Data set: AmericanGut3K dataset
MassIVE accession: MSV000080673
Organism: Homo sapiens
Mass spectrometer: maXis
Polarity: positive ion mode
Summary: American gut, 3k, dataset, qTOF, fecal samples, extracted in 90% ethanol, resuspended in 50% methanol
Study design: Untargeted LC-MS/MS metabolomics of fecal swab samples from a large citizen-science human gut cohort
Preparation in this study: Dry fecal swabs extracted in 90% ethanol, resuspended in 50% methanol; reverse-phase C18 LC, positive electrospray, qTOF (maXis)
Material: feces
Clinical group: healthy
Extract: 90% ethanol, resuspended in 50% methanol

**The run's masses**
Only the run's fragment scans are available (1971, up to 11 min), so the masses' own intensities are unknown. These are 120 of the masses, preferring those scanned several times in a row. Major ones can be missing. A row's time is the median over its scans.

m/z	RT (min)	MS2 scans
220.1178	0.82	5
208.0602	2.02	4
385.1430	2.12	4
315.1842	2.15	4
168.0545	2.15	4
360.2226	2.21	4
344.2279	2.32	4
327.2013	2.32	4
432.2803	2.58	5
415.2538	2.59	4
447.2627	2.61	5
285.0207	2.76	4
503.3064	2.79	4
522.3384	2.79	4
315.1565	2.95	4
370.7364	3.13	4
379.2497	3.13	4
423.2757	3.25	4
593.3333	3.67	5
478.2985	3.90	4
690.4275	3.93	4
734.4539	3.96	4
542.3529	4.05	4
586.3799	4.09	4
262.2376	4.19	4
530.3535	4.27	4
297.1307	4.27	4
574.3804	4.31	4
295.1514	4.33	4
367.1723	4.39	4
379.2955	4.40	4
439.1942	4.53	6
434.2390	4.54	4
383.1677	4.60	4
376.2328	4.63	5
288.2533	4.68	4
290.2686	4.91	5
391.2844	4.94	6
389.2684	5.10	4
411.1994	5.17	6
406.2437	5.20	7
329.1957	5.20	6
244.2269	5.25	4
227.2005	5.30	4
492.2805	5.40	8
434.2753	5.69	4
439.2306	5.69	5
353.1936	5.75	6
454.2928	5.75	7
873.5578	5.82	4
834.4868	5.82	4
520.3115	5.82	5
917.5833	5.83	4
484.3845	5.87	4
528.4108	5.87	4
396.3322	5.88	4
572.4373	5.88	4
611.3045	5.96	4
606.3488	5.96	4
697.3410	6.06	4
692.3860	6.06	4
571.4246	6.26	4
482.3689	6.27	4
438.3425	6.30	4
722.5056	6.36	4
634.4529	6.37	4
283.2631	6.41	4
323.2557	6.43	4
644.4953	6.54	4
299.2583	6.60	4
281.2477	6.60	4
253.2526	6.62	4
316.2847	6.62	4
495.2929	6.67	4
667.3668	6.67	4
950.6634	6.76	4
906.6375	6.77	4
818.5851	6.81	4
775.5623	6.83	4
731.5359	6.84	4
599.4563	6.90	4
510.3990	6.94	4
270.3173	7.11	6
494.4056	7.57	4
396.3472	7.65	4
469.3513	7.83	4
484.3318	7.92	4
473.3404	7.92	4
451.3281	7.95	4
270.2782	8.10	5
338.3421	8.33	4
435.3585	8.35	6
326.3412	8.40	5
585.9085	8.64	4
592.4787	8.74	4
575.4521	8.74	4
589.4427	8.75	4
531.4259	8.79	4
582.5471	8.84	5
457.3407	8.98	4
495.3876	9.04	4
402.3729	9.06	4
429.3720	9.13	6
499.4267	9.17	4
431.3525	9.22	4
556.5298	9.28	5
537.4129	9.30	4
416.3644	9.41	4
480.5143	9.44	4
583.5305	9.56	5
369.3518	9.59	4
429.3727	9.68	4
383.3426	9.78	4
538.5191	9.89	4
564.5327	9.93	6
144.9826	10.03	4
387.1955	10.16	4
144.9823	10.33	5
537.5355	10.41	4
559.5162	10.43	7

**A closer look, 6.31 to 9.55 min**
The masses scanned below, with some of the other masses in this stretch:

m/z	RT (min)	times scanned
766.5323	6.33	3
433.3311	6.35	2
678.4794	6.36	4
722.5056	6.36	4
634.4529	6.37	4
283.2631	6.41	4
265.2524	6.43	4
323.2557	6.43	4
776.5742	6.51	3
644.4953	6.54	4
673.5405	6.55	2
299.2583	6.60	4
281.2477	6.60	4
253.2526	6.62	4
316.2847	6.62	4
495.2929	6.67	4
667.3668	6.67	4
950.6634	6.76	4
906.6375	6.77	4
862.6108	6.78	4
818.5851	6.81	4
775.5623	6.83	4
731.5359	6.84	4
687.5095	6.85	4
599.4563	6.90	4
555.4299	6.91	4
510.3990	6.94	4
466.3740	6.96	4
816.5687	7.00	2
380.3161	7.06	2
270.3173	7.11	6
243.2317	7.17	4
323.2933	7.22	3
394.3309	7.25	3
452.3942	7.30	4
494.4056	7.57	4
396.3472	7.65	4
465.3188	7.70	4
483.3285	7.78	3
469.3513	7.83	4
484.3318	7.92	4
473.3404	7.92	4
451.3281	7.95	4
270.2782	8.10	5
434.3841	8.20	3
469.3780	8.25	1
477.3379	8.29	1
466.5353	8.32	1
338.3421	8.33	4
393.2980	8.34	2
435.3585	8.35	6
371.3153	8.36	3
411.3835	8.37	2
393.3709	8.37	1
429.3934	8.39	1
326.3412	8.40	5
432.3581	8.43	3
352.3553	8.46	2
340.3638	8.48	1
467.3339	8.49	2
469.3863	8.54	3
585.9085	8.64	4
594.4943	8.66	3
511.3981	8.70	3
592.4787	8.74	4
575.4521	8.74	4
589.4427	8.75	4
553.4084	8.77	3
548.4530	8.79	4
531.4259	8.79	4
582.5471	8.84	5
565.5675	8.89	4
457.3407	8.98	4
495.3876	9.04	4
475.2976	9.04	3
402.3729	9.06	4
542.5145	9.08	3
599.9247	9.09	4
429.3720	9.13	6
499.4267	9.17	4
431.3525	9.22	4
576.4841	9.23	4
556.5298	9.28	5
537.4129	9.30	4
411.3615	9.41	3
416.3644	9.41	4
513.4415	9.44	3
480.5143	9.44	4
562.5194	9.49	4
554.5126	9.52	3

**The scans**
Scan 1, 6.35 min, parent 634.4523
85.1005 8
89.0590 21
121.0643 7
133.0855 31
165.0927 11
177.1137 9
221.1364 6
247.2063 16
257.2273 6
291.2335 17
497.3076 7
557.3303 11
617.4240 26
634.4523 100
Ion formula C33H64NO10+; adduct and structure open. (p = 1.00).
Peaks:
m/z 634.4523 precursor
m/z 617.4240 C33H61O10+ (NH3 lost)
m/z 257.2273 C19H29+
m/z 247.2063 C17H27O+
m/z 221.1364 C10H21O5+
m/z 121.0643 C8H9O+
m/z 89.0590 C4H9O2+
m/z 85.1005 C6H13+

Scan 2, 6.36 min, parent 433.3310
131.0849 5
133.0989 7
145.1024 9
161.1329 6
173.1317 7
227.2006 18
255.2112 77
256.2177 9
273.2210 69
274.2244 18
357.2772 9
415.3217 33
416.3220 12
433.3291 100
Ion formula C27H45O4+; adduct and structure open. (p = 1.00).
Peaks:
m/z 433.3291 precursor
m/z 415.3217 C27H43O3+ (H2O lost)
m/z 357.2772 C24H37O2+ (C3H8O2 lost)
m/z 273.2210 C19H29O+ (C8H16O3 lost)
m/z 256.2177 C19H28+•
m/z 255.2112 C19H27+ (C8H18O4 lost)
m/z 227.2006 C14H27O2+
m/z 173.1317 C13H17+
m/z 161.1329 C12H17+
m/z 131.0849 C10H11+

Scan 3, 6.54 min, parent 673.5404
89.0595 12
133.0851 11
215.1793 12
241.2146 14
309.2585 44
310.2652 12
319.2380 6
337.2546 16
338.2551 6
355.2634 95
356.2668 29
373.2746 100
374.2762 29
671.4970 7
Likely formula C42H72O6 ([M+H]+, ion C42H73O6+). (p = 0.97). Likely class: Steroids and steroid derivatives.
Peaks:
m/z 373.2746 C24H37O3+
m/z 355.2634 C24H35O2+
m/z 310.2652 C23H34+•
m/z 309.2585 C23H33+
m/z 241.2146 C15H29O2+
m/z 215.1793 C16H23+

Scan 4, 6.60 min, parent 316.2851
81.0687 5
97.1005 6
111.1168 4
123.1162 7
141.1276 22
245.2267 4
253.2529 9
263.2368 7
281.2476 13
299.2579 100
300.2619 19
Ion formula C18H38NO3+; adduct and structure open. (p = 1.00). Likely class: Fatty Acyls.
Peaks:
m/z 299.2579 C18H35O3+ (NH3 lost)
m/z 281.2476 C18H33O2+ (H2O + NH3 lost)
m/z 263.2368 C18H31O+ (2 H2O + NH3 lost)
m/z 253.2529 C17H33O+ (CH5NO2 lost)
m/z 245.2267 C18H29+
m/z 141.1276 C9H17O+ (C9H21NO2 lost)
m/z 123.1162 C9H15+
m/z 111.1168 C8H15+
m/z 97.1005 C7H13+
m/z 81.0687 C6H9+

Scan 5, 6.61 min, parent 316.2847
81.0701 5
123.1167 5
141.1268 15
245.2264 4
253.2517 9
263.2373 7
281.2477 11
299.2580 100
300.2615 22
Ion formula C18H38NO3+; adduct and structure open. (p = 1.00). Likely class: Fatty Acyls.
Peaks:
m/z 299.2580 C18H35O3+ (NH3 lost)
m/z 281.2477 C18H33O2+ (H2O + NH3 lost)
m/z 263.2373 C18H31O+ (2 H2O + NH3 lost)
m/z 253.2517 C17H33O+ (CH5NO2 lost)
m/z 245.2264 C18H29+
m/z 141.1268 C9H17O+ (C9H21NO2 lost)
m/z 123.1167 C9H15+
m/z 81.0701 C6H9+

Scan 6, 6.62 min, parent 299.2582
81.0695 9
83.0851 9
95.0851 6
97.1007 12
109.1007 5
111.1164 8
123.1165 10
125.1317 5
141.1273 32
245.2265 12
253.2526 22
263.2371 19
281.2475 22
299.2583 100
Ion formula C18H35O3+; adduct and structure open. (p = 1.00). Likely class: Fatty Acyls.
Peaks:
m/z 299.2583 precursor
m/z 281.2475 C18H33O2+ (H2O lost)
m/z 263.2371 C18H31O+ (2 H2O lost)
m/z 253.2526 C17H33O+ (CH2O2 lost)
m/z 245.2265 C18H29+ (3 H2O lost)
m/z 141.1273 C9H17O+ (C9H18O2 lost)
m/z 125.1317 C9H17+ (C9H18O3 lost)
m/z 123.1165 C9H15+ (C9H20O3 lost)
m/z 111.1164 C8H15+ (C10H20O3 lost)
m/z 109.1007 C8H13+ (C10H22O3 lost)
m/z 97.1007 C7H13+
m/z 95.0851 C7H11+
m/z 83.0851 C6H11+
m/z 81.0695 C6H9+

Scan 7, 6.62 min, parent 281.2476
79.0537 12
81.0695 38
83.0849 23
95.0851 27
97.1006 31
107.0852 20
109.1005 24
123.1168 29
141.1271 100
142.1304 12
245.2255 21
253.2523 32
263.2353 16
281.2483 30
Ion formula C18H33O2+; adduct and structure open. (p = 1.00).
Peaks:
m/z 281.2483 precursor
m/z 263.2353 C18H31O+ (H2O lost)
m/z 253.2523 C17H33O+ (CO lost)
m/z 245.2255 C18H29+ (2 H2O lost)
m/z 141.1271 C9H17O+ (C9H16O lost)
m/z 123.1168 C9H15+ (C9H18O2 lost)
m/z 109.1005 C8H13+ (C10H20O2 lost)
m/z 107.0852 C8H11+ (C10H22O2 lost)
m/z 97.1006 C7H13+ (C11H20O2 lost)
m/z 95.0851 C7H11+ (C11H22O2 lost)
m/z 83.0849 C6H11+ (C12H22O2 lost)
m/z 81.0695 C6H9+
m/z 79.0537 C6H7+

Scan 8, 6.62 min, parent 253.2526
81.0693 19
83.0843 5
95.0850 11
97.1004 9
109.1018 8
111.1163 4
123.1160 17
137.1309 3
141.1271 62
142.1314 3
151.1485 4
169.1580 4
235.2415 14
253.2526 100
Ion formula C17H33O+; adduct and structure open. (p = 1.00).
Peaks:
m/z 253.2526 precursor
m/z 235.2415 C17H31+ (H2O lost)
m/z 169.1580 C11H21O+ (C6H12 lost)
m/z 151.1485 C11H19+ (C6H14O lost)
m/z 141.1271 C9H17O+ (C8H16 lost)
m/z 123.1160 C9H15+ (C8H18O lost)
m/z 111.1163 C8H15+ (C9H18O lost)
m/z 109.1018 C8H13+ (C9H20O lost)
m/z 97.1004 C7H13+ (C10H20O lost)
m/z 95.0850 C7H11+ (C10H22O lost)
m/z 83.0843 C6H11+ (C11H22O lost)
m/z 81.0693 C6H9+ (C11H24O lost)

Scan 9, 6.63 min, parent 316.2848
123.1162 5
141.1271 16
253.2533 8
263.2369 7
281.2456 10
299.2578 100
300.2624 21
Ion formula C18H38NO3+; adduct and structure open. (p = 1.00). Likely class: Fatty Acyls.
Peaks:
m/z 299.2578 C18H35O3+ (NH3 lost)
m/z 281.2456 C18H33O2+ (H2O + NH3 lost)
m/z 263.2369 C18H31O+ (2 H2O + NH3 lost)
m/z 253.2533 C17H33O+ (CH5NO2 lost)
m/z 141.1271 C9H17O+ (C9H21NO2 lost)
m/z 123.1162 C9H15+

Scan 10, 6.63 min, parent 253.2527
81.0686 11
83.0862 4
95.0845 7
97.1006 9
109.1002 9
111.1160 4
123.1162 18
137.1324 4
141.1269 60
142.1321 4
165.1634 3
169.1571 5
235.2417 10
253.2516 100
Ion formula C17H33O+; adduct and structure open. (p = 1.00).
Peaks:
m/z 253.2516 precursor
m/z 235.2417 C17H31+ (H2O lost)
m/z 165.1634 C12H21+ (C5H12O lost)
m/z 141.1269 C9H17O+ (C8H16 lost)
m/z 137.1324 C10H17+ (C7H16O lost)
m/z 123.1162 C9H15+ (C8H18O lost)
m/z 111.1160 C8H15+ (C9H18O lost)
m/z 109.1002 C8H13+ (C9H20O lost)
m/z 97.1006 C7H13+ (C10H20O lost)
m/z 95.0845 C7H11+ (C10H22O lost)
m/z 83.0862 C6H11+ (C11H22O lost)

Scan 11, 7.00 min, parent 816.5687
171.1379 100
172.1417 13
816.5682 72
Likely formula C40H78O15 ([M+NH4]+, ion C40H82NO15+). (p = 0.98).
Peaks:
m/z 816.5682 precursor
m/z 171.1379 C10H19O2+
Possible structures for C40H78O15 [M+NH4]+ (probability):
CCCCCCCC(=O)OCCOCCOCCOCCOCCOCCOCCOCCOCCOCCOCCOCCOC(=O)CCCCCCC: 0.43
CCCCCCCCCC(=O)OCCOCCOCCOCCOCCOCCOCCOCCOCCOCCOCCOCCOC(=O)CCCCC: 0.12
CCCCC(CC)C(=O)OCCOCCOCCOCCOCCOCCOCCOCCOCCOCCOCCOCCOC(=O)C(CC)CCCC: 0.11
CCCCCCCC(=O)OCCOCCOCCOCCOCCOCCOCCOCCOCCOCCOCCOCCOC(=O)C(CC)CCCC: 0.09
none of these: 0.25

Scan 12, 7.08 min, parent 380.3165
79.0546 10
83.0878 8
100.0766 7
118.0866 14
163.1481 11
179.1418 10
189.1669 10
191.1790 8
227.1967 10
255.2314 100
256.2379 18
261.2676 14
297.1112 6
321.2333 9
Ion formula C23H42NO3+; adduct and structure open. (p = 0.96).
Peaks:
m/z 255.2314 C16H31O2+ (C7H11NO lost)
m/z 191.1790 C14H23+ (C9H19NO3 lost)
m/z 179.1418 C12H19O+
m/z 163.1481 C12H19+
m/z 118.0866 C5H12NO2+
m/z 79.0546 C6H7+

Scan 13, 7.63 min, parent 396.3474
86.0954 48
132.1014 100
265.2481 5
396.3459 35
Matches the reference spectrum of FA 18:1 amide of leucine: C24H45NO3, ion [M+H]+. Class: N-acyl amide.
Peaks:
m/z 396.3459 precursor
m/z 132.1014 C6H14NO2+
m/z 86.0954 C5H12N+

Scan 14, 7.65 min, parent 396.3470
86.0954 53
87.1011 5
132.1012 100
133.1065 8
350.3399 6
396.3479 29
[M+H]+ of FA 18:1 amide of leucine, C24H45NO3; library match, given at the level the spectrum supports. Belongs to N-acyl amide.
Peaks:
m/z 396.3479 precursor
m/z 350.3399 C23H44NO+ (CH2O2 lost)
m/z 132.1012 C6H14NO2+
m/z 86.0954 C5H12N+

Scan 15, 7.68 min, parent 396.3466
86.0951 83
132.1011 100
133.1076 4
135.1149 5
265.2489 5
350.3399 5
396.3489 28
FA 18:1 amide of leucine, C24H45NO3, [M+H]+ (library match). The chain is known only by its carbons and double bonds. Belongs to N-acyl amide.
Peaks:
m/z 396.3489 precursor
m/z 350.3399 C23H44NO+ (CH2O2 lost)
m/z 132.1011 C6H14NO2+

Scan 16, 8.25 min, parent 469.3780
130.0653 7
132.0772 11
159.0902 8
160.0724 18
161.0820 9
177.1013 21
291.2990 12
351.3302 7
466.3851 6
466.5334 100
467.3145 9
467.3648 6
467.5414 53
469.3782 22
Best ion formula, uncertain: C30H49N2O2+. Much of the strong signal is not assigned to this ion.

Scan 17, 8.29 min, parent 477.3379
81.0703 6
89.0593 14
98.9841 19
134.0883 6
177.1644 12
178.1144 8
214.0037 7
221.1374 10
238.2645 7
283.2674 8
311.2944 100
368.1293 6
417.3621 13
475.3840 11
Small ions: 89.0593 C4H9O2+, 81.0703 C6H9+.

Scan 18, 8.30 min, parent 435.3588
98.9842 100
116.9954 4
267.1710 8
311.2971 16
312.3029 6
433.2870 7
Best ion formula, uncertain: C24H52O4P+. (p = 0.67).
Peaks:
m/z 267.1710 C12H28O4P+ (C12H24 lost)
m/z 98.9842 H4O4P+
Possible structures for C24H51O4P [M+H]+ (probability):
didodecyl hydrogen phosphate, CCCCCCCCCCCCOP(=O)(O)OCCCCCCCCCCCC: 0.21
bis(2-butyloctyl) hydrogen phosphate, CCCCCCC(CCCC)COP(=O)(O)OCC(CCCC)CCCCCC: 0.05
Tris(2-ethylhexyl)phosphate, CCCCC(CC)COP(=O)(OCC(CC)CCCC)OCC(CC)CCCC: 0.04
none of these: 0.70

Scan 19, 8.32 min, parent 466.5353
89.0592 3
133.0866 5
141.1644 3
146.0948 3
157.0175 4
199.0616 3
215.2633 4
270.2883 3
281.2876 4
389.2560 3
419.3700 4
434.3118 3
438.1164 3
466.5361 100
Best ion formula, uncertain: C32H68N+.

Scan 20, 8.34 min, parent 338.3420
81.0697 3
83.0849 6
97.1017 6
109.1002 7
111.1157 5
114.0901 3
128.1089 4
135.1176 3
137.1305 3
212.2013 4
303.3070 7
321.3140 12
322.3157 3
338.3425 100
Likely formula C22H43NO ([M+H]+, ion C22H44NO+). (p = 0.92). Likely class: Fatty Acyls.
Peaks:
m/z 338.3425 precursor
m/z 321.3140 C22H41O+ (NH3 lost)
m/z 212.2013 C13H26NO+ (C9H18 lost)
m/z 135.1176 C10H15+
m/z 114.0901 C6H12NO+
m/z 111.1157 C8H15+
m/z 109.1002 C8H13+
m/z 97.1017 C7H13+
m/z 83.0849 C6H11+
m/z 81.0697 C6H9+

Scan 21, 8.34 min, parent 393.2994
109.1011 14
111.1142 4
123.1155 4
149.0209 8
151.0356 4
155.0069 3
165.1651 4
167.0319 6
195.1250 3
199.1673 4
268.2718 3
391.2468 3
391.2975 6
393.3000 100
Best ion formula, uncertain: C24H41O4+. This scan alone may not settle the call.

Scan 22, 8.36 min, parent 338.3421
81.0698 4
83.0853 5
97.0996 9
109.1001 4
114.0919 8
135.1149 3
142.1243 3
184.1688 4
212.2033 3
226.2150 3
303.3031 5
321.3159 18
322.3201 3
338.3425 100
Likely formula C22H43NO ([M+H]+, ion C22H44NO+). (p = 0.95). Likely class: Fatty Acyls.
Peaks:
m/z 338.3425 precursor
m/z 321.3159 C22H41O+ (NH3 lost)
m/z 303.3031 C22H39+ (H2O + NH3 lost)
m/z 226.2150 C14H28NO+ (C8H16 lost)
m/z 184.1688 C11H22NO+ (C11H22 lost)
m/z 114.0919 C6H12NO+
m/z 109.1001 C8H13+
m/z 83.0853 C6H11+
m/z 81.0698 C6H9+

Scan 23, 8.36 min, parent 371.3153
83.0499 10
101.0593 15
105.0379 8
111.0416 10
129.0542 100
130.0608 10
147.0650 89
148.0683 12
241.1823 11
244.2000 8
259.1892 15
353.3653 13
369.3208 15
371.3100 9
Ion formula C22H43O4+; adduct and structure open. This scan alone may not settle the call. (p = 0.97).
Peaks:
m/z 259.1892 C14H27O4+ (C8H16 lost)
m/z 147.0650 C6H11O4+
m/z 129.0542 C6H9O3+
m/z 101.0593 C5H9O2+
m/z 83.0499 C5H7O+

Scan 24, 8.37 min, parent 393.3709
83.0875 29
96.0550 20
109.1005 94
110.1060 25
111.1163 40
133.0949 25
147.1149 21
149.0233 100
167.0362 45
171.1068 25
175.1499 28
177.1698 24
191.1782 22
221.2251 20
Best ion formula, uncertain: C26H49O2+. This scan alone may not settle the call.

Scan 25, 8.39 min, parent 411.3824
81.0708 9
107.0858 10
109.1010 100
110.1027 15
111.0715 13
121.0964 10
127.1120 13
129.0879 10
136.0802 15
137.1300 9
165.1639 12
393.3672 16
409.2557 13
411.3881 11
Best ion formula, uncertain: C26H51O3+. (p = 0.84).
Peaks:
m/z 165.1639 C12H21+
m/z 127.1120 C8H15O+
m/z 109.1010 C8H13+
m/z 107.0858 C8H11+

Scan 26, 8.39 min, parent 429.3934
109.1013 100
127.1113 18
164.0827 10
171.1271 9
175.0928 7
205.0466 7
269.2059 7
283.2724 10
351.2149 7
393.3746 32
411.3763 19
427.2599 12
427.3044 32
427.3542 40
Best ion formula, uncertain: C26H53O4+.

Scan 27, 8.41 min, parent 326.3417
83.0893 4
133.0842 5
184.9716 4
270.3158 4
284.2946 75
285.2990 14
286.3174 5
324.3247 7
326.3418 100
Ion formula C21H44NO+; adduct and structure open. This scan alone may not settle the call. (p = 0.91).
Peaks:
m/z 326.3418 precursor
m/z 284.2946 C18H38NO+ (C3H6 lost)
m/z 270.3158 C18H40N+ (C3H4O lost)
Possible structures for C21H43NO [M+H]+ (probability):
N-propan-2-yloctadecanamide, CCCCCCCCCCCCCCCCCC(=O)NC(C)C: 0.09
16-methyl-N-propan-2-ylheptadecanamide, CC(C)CCCCCCCCCCCCCCC(=O)NC(C)C: 0.06
none of these: 0.85

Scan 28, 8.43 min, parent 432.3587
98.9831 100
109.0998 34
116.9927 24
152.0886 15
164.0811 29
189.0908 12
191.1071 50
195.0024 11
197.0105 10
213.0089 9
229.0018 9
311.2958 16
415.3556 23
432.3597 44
No annotation.

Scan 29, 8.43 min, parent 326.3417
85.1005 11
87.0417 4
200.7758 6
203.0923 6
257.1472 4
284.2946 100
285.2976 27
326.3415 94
Ion formula C21H44NO+; adduct and structure open. (p = 0.98).
Peaks:
m/z 326.3415 precursor
m/z 284.2946 C18H38NO+ (C3H6 lost)
m/z 85.1005 C6H13+

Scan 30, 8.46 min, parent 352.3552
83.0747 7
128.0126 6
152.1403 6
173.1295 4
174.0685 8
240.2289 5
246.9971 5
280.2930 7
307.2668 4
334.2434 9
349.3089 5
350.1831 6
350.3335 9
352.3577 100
Best ion formula, uncertain: C23H46NO+. This scan alone may not settle the call.

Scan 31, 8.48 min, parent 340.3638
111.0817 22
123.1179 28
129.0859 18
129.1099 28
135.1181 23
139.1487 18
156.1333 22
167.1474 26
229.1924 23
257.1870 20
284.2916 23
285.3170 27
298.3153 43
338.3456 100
Mass differences fit C3H6 to 298.3153. Small ions: 139.1487 C10H19+.

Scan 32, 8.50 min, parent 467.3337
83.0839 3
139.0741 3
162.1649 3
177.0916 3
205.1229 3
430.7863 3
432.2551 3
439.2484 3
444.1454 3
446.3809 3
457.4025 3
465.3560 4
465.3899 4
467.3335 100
Best ion formula, uncertain: C27H47O6+. This scan alone may not settle the call.

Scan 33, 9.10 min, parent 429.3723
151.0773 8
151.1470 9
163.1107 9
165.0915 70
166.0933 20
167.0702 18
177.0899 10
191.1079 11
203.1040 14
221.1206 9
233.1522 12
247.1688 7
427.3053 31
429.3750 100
Ion formula C29H49O2+; adduct and structure open. (p = 0.98).
Peaks:
m/z 429.3750 precursor
m/z 247.1688 C16H23O2+ (C13H26 lost)
m/z 233.1522 C15H21O2+ (C14H28 lost)
m/z 177.0899 C11H13O2+
m/z 165.0915 C10H13O2+
m/z 163.1107 C11H15O+
m/z 151.1470 C11H19+

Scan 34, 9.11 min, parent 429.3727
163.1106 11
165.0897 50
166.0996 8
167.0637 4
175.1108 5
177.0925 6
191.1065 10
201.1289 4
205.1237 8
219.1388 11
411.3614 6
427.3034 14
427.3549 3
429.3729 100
Best ion formula, uncertain: C29H49O2+. (p = 0.82). Likely class: Prenol lipids.
Peaks:
m/z 429.3729 precursor
m/z 411.3614 C29H47O+ (H2O lost)
m/z 219.1388 C14H19O2+
m/z 191.1065 C12H15O2+
m/z 175.1108 C12H15O+
m/z 166.0996 C10H14O2+•
m/z 165.0897 C10H13O2+
m/z 163.1106 C11H15O+

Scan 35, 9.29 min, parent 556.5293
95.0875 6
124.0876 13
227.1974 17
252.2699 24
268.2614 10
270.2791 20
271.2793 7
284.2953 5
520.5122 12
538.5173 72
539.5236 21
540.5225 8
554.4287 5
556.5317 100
Likely formula C34H69NO4 ([M+H]+, ion C34H70NO4+). (p = 0.94). Likely class: Sphingolipids.
Peaks:
m/z 556.5317 precursor
m/z 538.5173 C34H68NO3+ (H2O lost)
m/z 284.2953 C18H38NO+
m/z 270.2791 C17H36NO+
m/z 268.2614 C17H34NO+

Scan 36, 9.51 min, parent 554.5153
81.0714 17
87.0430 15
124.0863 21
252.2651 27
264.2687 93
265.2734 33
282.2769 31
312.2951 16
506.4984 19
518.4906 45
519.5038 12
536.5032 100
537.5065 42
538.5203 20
Likely formula C34H67NO4 ([M+H]+, ion C34H68NO4+). (p = 0.94). Likely class: Organooxygen compounds.
Peaks:
m/z 536.5032 C34H66NO3+ (H2O lost)
m/z 518.4906 C34H64NO2+ (2 H2O lost)
m/z 282.2769 C18H36NO+
m/z 264.2687 C18H34N+
m/z 87.0430 C4H7O2+

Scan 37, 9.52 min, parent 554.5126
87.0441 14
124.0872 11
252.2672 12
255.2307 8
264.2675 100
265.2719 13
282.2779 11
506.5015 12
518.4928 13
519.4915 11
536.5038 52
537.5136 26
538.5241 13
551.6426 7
Likely formula C34H67NO4 ([M+H]+, ion C34H68NO4+). (p = 0.93). Likely class: Organooxygen compounds.
Peaks:
m/z 536.5038 C34H66NO3+ (H2O lost)
m/z 518.4928 C34H64NO2+ (2 H2O lost)
m/z 282.2779 C18H36NO+
m/z 264.2675 C18H34N+
m/z 255.2307 C16H31O2+
m/z 252.2672 C17H34N+
m/z 87.0441 C4H7O2+

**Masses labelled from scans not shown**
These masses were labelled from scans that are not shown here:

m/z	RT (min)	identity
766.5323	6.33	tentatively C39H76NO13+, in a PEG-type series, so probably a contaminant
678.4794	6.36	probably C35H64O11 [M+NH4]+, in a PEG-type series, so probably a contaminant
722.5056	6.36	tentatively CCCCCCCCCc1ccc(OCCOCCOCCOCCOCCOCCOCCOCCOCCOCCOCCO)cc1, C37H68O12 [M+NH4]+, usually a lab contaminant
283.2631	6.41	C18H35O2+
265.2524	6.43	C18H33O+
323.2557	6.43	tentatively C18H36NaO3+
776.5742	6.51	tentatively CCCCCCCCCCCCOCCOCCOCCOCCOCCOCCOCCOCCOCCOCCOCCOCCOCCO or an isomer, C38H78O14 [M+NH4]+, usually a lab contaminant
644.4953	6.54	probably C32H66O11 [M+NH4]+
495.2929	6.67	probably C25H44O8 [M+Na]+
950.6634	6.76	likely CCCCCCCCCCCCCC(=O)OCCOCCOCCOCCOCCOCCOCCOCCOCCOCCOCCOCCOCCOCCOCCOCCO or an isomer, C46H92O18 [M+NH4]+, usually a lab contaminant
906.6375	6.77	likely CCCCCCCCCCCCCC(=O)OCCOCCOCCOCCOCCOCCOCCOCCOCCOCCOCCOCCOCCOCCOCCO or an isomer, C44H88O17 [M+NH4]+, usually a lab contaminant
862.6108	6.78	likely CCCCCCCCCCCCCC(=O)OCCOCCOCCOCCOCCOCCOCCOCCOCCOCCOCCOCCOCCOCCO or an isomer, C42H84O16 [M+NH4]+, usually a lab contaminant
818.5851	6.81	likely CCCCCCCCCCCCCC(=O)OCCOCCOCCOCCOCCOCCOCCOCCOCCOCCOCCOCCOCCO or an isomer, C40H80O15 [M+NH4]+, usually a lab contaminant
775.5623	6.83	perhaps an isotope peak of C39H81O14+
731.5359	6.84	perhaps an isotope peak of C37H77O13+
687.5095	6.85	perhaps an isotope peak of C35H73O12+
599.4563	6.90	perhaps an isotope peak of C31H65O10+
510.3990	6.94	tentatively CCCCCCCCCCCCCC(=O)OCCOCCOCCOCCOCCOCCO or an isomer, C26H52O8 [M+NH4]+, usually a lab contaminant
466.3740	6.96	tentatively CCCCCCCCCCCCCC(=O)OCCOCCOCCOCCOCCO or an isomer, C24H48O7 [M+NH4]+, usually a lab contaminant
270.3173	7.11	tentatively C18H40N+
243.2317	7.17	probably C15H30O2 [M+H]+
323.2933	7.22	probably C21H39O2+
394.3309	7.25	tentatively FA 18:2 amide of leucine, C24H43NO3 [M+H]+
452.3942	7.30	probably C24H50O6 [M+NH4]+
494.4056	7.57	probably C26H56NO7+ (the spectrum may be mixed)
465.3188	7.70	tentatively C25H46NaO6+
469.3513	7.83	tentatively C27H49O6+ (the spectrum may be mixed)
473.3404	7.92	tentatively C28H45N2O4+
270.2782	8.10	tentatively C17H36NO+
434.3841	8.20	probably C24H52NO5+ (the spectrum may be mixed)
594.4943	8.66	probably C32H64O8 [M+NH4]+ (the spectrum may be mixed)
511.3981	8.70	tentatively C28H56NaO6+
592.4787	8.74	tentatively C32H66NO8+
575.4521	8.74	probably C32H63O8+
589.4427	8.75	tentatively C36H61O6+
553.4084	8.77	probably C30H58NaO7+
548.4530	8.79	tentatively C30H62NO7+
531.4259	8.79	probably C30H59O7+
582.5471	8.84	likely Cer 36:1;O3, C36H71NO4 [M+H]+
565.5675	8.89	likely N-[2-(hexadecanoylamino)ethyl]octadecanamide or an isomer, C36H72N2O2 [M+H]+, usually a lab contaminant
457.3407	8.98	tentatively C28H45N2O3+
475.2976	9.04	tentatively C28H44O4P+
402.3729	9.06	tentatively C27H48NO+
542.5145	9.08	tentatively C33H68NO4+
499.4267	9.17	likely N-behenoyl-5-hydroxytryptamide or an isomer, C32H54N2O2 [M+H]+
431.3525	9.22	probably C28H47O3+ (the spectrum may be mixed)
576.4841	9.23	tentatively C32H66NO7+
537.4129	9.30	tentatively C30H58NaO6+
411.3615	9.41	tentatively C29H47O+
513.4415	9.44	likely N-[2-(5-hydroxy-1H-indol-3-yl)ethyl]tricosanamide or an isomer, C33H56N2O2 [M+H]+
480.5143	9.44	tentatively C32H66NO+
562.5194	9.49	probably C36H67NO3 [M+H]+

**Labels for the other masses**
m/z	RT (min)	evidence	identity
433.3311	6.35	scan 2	C27H45O4+
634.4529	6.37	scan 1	C33H64NO10+, in a PEG-type series, so probably a contaminant
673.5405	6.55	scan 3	probably C42H72O6 [M+H]+
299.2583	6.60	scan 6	C18H35O3+
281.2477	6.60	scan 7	C18H33O2+
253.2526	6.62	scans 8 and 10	C17H33O+
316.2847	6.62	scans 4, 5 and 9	C18H38NO3+
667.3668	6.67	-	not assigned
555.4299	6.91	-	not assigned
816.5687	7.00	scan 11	probably C40H78O15 [M+NH4]+
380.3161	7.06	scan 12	C23H42NO3+
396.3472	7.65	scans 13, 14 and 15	putatively FA 18:1 amide of leucine, C24H45NO3 [M+H]+
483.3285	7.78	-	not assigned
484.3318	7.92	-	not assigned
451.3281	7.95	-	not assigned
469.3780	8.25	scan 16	tentatively C30H49N2O2+ (the spectrum may be mixed)
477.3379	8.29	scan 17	not assigned
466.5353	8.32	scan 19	tentatively C32H68N+
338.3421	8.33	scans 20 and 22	probably C22H43NO [M+H]+
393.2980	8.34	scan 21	tentatively C24H41O4+
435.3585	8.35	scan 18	tentatively C24H52O4P+
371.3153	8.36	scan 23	probably C22H43O4+
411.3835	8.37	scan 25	tentatively C26H51O3+
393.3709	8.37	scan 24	tentatively C26H49O2+
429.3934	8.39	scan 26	tentatively C26H53O4+
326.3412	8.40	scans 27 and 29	probably C21H44NO+
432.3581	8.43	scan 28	not assigned
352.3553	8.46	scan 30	tentatively C23H46NO+
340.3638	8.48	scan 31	not assigned
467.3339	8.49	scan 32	tentatively C27H47O6+
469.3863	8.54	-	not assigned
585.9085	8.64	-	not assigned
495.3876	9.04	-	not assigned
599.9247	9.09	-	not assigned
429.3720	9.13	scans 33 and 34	C29H49O2+
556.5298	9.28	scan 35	probably C34H69NO4 [M+H]+
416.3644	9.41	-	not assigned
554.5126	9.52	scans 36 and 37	probably C34H67NO4 [M+H]+